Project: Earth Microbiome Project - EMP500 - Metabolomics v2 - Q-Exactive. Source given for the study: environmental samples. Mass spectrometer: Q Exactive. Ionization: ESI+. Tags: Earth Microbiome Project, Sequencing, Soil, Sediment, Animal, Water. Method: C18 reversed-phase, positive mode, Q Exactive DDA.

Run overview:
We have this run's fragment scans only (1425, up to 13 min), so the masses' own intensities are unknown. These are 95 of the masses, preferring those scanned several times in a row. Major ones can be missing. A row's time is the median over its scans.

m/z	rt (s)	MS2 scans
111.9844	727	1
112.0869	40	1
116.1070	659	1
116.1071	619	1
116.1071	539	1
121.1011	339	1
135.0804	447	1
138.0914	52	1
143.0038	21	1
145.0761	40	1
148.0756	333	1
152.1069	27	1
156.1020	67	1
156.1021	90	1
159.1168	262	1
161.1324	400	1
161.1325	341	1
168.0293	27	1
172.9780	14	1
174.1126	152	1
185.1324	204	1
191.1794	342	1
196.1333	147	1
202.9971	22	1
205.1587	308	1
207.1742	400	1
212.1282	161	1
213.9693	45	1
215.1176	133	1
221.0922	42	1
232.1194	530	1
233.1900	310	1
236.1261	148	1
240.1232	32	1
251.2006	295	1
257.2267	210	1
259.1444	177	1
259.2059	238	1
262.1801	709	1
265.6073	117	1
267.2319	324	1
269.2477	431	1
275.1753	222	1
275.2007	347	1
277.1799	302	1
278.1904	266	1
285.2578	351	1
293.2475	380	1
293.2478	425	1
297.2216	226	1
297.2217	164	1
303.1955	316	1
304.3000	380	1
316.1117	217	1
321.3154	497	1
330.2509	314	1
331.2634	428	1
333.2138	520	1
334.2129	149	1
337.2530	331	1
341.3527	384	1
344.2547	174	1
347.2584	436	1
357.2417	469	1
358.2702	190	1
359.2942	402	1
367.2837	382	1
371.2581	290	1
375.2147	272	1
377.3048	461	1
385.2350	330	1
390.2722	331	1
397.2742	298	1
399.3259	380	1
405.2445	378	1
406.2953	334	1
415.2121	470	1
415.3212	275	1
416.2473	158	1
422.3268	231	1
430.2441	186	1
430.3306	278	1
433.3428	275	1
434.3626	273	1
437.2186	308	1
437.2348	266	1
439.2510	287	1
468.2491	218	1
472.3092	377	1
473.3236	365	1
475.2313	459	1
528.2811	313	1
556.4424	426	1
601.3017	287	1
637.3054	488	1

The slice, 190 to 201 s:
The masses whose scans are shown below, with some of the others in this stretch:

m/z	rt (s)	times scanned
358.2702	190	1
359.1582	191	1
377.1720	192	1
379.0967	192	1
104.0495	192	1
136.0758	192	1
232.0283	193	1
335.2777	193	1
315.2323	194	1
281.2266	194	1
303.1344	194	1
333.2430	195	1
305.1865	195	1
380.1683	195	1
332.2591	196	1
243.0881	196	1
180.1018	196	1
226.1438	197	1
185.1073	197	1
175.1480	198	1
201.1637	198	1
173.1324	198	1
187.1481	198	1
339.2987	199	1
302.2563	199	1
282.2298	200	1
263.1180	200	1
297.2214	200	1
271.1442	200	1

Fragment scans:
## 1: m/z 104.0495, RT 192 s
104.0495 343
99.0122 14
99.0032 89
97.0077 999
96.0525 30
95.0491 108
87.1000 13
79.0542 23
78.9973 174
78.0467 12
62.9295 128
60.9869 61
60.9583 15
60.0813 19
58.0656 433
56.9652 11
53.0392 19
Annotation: Tentative composition C7H6N+. Another ion of the same compound would help confirm this. Much of the strong signal is not assigned to this ion.

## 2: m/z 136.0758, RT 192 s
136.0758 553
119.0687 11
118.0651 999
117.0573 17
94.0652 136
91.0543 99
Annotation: Ion formula C8H10NO+; adduct and structure open. Confidence 1.00.
Peak assignments:
136.0758 precursor
118.0651 C8H8N+ loss of H2O
94.0652 C6H8N+ loss of C2H2O
91.0543 C7H7+ loss of CH3NO

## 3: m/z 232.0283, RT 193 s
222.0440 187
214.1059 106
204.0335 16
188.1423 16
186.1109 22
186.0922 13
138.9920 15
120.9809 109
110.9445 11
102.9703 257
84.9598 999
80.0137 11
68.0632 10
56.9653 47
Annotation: Likely inorganic or metal-containing ion. Confidence 0.80.

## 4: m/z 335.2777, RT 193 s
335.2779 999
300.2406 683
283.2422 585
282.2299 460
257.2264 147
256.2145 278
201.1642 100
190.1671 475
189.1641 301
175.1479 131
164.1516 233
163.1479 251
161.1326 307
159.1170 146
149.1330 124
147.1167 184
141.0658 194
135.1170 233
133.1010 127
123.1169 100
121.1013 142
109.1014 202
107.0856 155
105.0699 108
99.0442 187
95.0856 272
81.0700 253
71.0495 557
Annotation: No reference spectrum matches. Formula: undetermined. Mass differences fit H2O + NH3 to 300.2406. Fragments with one fitting formula: 163.1479 C12H19+, 161.1326 C12H17+, 149.1330 C11H17+, 123.1169 C9H15+, 109.1014 C8H13+, 107.0856 C8H11+, 105.0699 C8H9+, 99.0442 C5H7O2+, 95.0856 C7H11+, 81.0700 C6H9+, 71.0495 C4H7O+.

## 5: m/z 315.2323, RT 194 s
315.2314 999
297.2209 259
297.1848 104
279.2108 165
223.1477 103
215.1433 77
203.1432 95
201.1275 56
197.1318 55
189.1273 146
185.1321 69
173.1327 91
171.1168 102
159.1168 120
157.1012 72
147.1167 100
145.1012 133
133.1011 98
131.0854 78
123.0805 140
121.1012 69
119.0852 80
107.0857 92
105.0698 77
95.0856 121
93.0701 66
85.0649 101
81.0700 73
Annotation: Ion formula C21H31O2+; adduct and structure open. Confidence 1.00. Likely class: Steroids and steroid derivatives.
Peak assignments:
315.2314 precursor
297.2209 C21H29O+ loss of H2O
279.2108 C21H27+ loss of 2 H2O
215.1433 C15H19O+
203.1432 C14H19O+
201.1275 C14H17O+
197.1318 C15H17+
189.1273 C13H17O+
185.1321 C14H17+
173.1327 C13H17+
171.1168 C13H15+
159.1168 C12H15+
157.1012 C12H13+
131.0854 C10H11+
123.0805 C8H11O+
119.0852 C9H11+
107.0857 C8H11+
105.0698 C8H9+
95.0856 C7H11+
93.0701 C7H9+
85.0649 C5H9O+
81.0700 C6H9+

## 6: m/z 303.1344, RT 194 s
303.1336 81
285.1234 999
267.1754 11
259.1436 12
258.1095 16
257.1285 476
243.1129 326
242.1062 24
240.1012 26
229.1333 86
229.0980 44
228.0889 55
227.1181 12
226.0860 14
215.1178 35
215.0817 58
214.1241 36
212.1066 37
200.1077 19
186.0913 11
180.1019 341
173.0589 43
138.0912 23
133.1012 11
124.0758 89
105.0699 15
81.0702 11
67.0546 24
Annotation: Ion C16H19N2O4+, likely [M+H]+ of C16H18N2O4; structure open. Confidence 0.95.
Peak assignments:
303.1336 precursor
285.1234 C16H17N2O3+ loss of H2O
257.1285 C15H17N2O2+ loss of CH2O2
243.1129 C14H15N2O2+ loss of C2H4O2
229.1333 C14H17N2O+ loss of C2H2O3
229.0980 C13H13N2O2+ loss of C3H6O2
215.0817 C12H11N2O2+ loss of C4H8O2
180.1019 C10H14NO2+
173.0589 C11H9O2+
124.0758 C7H10NO+
Chance of each structure for C16H18N2O4 [M+H]+:
C=CC1=C(C)C(=CC2=C(C)C(CCC(=O)O)C(=O)N2)NC1=O, p=0.38
C=CC1=C(C)C(=O)NC1=CC1=C(C)C(CCC(=O)O)C(=O)N1, p=0.35
not listed, p=0.27

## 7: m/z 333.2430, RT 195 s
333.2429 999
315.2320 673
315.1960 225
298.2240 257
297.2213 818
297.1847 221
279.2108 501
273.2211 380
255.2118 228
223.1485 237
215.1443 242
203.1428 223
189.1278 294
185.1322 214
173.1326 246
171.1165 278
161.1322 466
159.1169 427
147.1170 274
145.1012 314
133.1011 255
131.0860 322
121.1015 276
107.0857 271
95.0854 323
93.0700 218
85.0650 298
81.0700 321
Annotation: Level 3: C21H32O3 | [M+H]+ | Alfaxalone or isomer | C1CC(O)CC2CCC3C4CCC(C(C)=O)C4(C)CC(=O)C3C12C.
Peak assignments:
333.2429 precursor
315.2320 C21H31O2+ loss of H2O
297.2213 C21H29O+ loss of 2 H2O
279.2108 C21H27+ loss of 3 H2O
273.2211 C19H29O+ loss of C2H4O2
185.1322 C14H17+
173.1326 C13H17+
171.1165 C13H15+
159.1169 C12H15+
131.0860 C10H11+
107.0857 C8H11+
95.0854 C7H11+
93.0700 C7H9+
85.0650 C5H9O+
81.0700 C6H9+

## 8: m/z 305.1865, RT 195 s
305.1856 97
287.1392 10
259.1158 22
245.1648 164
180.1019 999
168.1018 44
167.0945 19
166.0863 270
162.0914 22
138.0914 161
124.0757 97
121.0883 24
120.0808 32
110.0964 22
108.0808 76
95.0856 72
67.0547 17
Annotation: Ion formula C17H25N2O3+; adduct and structure open. Confidence 0.98.
Peak assignments:
305.1856 precursor
245.1648 C15H21N2O+ loss of C2H4O2
180.1019 C10H14NO2+
168.1018 C9H14NO2+
166.0863 C9H12NO2+
138.0914 C8H12NO+
124.0757 C7H10NO+
108.0808 C7H10N+
95.0856 C7H11+

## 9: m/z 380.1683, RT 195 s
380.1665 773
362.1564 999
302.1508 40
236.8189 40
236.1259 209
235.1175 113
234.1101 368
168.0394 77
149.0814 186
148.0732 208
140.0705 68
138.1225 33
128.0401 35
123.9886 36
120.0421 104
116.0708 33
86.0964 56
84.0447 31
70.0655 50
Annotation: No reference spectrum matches. Formula: undetermined. Mass differences fit C6H10O4 to 234.1101. Fragments with one fitting formula: 140.0705 C7H10NO2+, 86.0964 C5H12N+, 70.0655 C4H8N+.

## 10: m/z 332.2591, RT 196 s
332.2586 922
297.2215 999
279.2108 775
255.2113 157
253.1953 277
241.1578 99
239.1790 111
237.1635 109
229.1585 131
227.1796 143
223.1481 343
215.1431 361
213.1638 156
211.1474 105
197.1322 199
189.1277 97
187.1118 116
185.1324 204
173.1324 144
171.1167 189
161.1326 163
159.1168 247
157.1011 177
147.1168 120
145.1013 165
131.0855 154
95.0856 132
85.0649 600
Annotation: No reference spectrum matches. Ranked ion formulas (unconfirmed): C21H34NO2+ 0.62. The first would be C21H33NO2 as [M+H]+. Assuming C21H34NO2+: assigned ions: 297.2215 C21H29O+, 279.2108 C21H27+, 255.2113 C19H27+, 253.1953 C19H25+, 239.1790 C18H23+, 237.1635 C18H21+, 229.1585 C16H21O+, 227.1796 C17H23+, 215.1431 C15H19O+, 213.1638 C16H21+, 189.1277 C13H17O+, 187.1118 C13H15O+, 185.1324 C14H17+, 173.1324 C13H17+, 171.1167 C13H15+, 161.1326 C12H17+, 159.1168 C12H15+, 157.1011 C12H13+, 131.0855 C10H11+, 95.0856 C7H11+, 85.0649 C5H9O+. Mass differences fit H2O + NH3 to 297.2215.

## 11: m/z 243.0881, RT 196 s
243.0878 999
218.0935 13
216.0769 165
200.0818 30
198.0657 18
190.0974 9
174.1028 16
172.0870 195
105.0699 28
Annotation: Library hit: lumichrome; C12H10N4O2; [M+H]+; Cc1cc2nc3nc(O)nc(O)c3nc2cc1C. (Organoheterocyclic compounds / Pteridines and derivatives).
Peak assignments:
243.0878 precursor
216.0769 C11H10N3O2+ loss of HCN
200.0818 C11H10N3O+ loss of HNCO
198.0657 C11H8N3O+ loss of CH3NO
172.0870 C10H10N3+ loss of C2HNO2

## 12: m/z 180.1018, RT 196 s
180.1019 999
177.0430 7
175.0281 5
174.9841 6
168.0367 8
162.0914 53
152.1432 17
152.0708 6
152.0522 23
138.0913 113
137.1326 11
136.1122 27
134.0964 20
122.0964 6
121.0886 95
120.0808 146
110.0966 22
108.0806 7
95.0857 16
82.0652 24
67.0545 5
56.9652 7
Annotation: Ion formula C10H14NO2+; adduct and structure open. Confidence 0.99.
Peak assignments:
180.1019 precursor
162.0914 C10H12NO+ loss of H2O
152.0708 C8H10NO2+ loss of C2H4
138.0913 C8H12NO+ loss of C2H2O
136.1122 C9H14N+ loss of CO2
134.0964 C9H12N+ loss of CH2O2
122.0964 C8H12N+ loss of C2H2O2
120.0808 C8H10N+ loss of C2H4O2
110.0966 C7H12N+ loss of C3H2O2
108.0806 C7H10N+ loss of C3H4O2
95.0857 C7H11+ loss of C3H3NO2
82.0652 C5H8N+ loss of C5H6O2

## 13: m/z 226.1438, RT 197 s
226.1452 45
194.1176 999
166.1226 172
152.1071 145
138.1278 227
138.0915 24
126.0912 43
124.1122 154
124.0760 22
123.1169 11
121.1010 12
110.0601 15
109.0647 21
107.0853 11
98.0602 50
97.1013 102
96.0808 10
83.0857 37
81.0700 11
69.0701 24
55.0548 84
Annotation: Ion C12H20NO3+, likely [M+H]+ of C12H19NO3; structure open. Confidence 0.88.
Peak assignments:
226.1452 precursor
194.1176 C11H16NO2+ loss of CH4O
166.1226 C10H16NO+ loss of C2H4O2
152.1071 C9H14NO+ loss of C3H6O2
138.1278 C9H16N+ loss of C3H4O3
126.0912 C7H12NO+
124.1122 C8H14N+
98.0602 C5H8NO+
97.1013 C7H13+
55.0548 C4H7+

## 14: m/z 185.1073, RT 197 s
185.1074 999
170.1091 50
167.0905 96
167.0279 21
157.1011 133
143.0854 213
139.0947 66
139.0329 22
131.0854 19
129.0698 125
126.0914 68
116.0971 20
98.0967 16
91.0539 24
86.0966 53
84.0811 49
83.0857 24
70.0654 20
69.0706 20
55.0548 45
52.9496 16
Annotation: Ion C12H13N2+, likely [M+H]+ of C12H12N2; structure open.

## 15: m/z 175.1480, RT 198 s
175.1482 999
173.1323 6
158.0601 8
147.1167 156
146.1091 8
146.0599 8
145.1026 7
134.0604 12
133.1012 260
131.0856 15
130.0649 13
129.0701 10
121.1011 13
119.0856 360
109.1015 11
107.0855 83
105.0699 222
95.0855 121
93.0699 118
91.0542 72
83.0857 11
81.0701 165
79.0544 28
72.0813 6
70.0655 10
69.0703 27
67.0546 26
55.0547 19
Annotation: Ion formula C13H19+; adduct and structure open. Confidence 1.00.
Peak assignments:
175.1482 precursor
131.0856 C10H11+ loss of C3H8
119.0856 C9H11+ loss of C4H8
107.0855 C8H11+ loss of C5H8
105.0699 C8H9+ loss of C5H10
95.0855 C7H11+ loss of C6H8
93.0699 C7H9+ loss of C6H10
91.0542 C7H7+ loss of C6H12
81.0701 C6H9+ loss of C7H10
79.0544 C6H7+ loss of C7H12
69.0703 C5H9+
67.0546 C5H7+
55.0547 C4H7+
Chance of each structure for C13H20O [M+H-H2O]+:
2,5,5-trimethyl-1,3,6,7-tetrahydronaphthalen-2-ol, CC1(O)CC=C2C(=CCCC2(C)C)C1, p=0.12
CC1=CC2=CC(O)CC(C)(C)C2CC1 (in silico), p=0.03
not listed, p=0.85

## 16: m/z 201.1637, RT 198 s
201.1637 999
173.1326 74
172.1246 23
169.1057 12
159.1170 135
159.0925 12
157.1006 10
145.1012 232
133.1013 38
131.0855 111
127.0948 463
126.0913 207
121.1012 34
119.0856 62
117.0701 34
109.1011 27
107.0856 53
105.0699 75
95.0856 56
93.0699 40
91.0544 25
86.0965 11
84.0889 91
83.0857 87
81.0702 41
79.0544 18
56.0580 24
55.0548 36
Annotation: Ion formula C15H21+; adduct and structure open. Confidence 1.00.
Peak assignments:
201.1637 precursor
173.1326 C13H17+ loss of C2H4
159.1170 C12H15+ loss of C3H6
131.0855 C10H11+ loss of C5H10
119.0856 C9H11+ loss of C6H10
117.0701 C9H9+ loss of C6H12
109.1011 C8H13+ loss of C7H8
107.0856 C8H11+ loss of C7H10
105.0699 C8H9+ loss of C7H12
95.0856 C7H11+
93.0699 C7H9+
91.0544 C7H7+
83.0857 C6H11+
81.0702 C6H9+
55.0548 C4H7+

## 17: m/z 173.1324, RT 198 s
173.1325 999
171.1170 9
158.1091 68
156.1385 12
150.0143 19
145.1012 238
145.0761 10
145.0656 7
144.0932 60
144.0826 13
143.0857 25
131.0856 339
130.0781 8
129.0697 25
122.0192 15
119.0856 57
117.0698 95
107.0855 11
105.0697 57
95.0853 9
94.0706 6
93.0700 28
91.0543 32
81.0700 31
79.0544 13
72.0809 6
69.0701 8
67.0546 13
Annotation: Ion formula C13H17+; adduct and structure open. Confidence 0.99.
Peak assignments:
173.1325 precursor
158.1091 C12H14+•
144.0932 C11H12+•
143.0857 C11H11+ loss of C2H6
131.0856 C10H11+ loss of C3H6
129.0697 C10H9+ loss of C3H8
119.0856 C9H11+ loss of C4H6
117.0698 C9H9+ loss of C4H8
105.0697 C8H9+ loss of C5H8
93.0700 C7H9+ loss of C6H8
91.0543 C7H7+ loss of C6H10
81.0700 C6H9+ loss of C7H8

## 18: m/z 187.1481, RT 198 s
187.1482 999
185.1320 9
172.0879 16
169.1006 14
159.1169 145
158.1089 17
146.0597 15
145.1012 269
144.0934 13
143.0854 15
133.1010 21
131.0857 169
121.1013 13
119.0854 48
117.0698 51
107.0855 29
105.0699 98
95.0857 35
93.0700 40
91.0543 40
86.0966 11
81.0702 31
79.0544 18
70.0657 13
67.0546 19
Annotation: Ion formula C14H19+; adduct and structure open. Confidence 1.00.
Peak assignments:
187.1482 precursor
159.1169 C12H15+ loss of C2H4
143.0854 C11H11+ loss of C3H8
131.0857 C10H11+ loss of C4H8
119.0854 C9H11+ loss of C5H8
117.0698 C9H9+ loss of C5H10
107.0855 C8H11+ loss of C6H8
105.0699 C8H9+ loss of C6H10
95.0857 C7H11+ loss of C7H8
93.0700 C7H9+ loss of C7H10
91.0543 C7H7+ loss of C7H12
81.0702 C6H9+
79.0544 C6H7+
67.0546 C5H7+

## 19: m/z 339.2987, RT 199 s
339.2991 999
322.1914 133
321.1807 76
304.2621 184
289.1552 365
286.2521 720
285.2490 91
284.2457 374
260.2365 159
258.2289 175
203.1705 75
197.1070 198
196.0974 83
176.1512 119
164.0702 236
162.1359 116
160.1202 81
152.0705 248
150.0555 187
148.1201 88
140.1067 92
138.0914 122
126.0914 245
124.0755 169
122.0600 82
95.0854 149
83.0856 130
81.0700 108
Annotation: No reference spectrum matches. Formula: undetermined. Mass differences fit H2O + NH3 to 304.2621. Fragments with one fitting formula: 140.1067 C8H14NO+, 138.0914 C8H12NO+, 126.0914 C7H12NO+, 124.0755 C7H10NO+, 122.0600 C7H8NO+, 95.0854 C7H11+, 83.0856 C6H11+, 81.0700 C6H9+.

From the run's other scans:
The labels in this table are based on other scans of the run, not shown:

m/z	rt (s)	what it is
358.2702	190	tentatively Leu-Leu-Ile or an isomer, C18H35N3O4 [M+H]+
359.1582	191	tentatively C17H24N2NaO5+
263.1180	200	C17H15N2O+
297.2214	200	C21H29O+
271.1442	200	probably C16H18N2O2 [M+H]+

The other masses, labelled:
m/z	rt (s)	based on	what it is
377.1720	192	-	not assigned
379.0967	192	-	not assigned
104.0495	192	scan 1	tentatively C7H6N+ (the spectrum may be mixed)
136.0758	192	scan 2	C8H10NO+
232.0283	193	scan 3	probably an inorganic or metal-containing ion
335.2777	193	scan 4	not assigned
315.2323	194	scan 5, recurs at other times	C21H31O2+ (perhaps background, or a peak's tail)
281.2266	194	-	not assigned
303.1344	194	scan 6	probably C16H18N2O4 [M+H]+
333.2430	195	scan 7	tentatively Alfaxalone or an isomer, C21H32O3 [M+H]+
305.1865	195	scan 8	C17H25N2O3+
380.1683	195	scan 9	not assigned
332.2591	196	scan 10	not assigned
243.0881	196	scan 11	putatively lumichrome, C12H10N4O2 [M+H]+
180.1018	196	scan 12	C10H14NO2+
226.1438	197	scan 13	probably C12H19NO3 [M+H]+
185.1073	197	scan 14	probably C12H12N2 [M+H]+
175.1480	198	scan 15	C13H19+
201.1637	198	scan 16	C15H21+
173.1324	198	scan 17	C13H17+
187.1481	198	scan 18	C14H19+
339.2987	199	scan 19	not assigned
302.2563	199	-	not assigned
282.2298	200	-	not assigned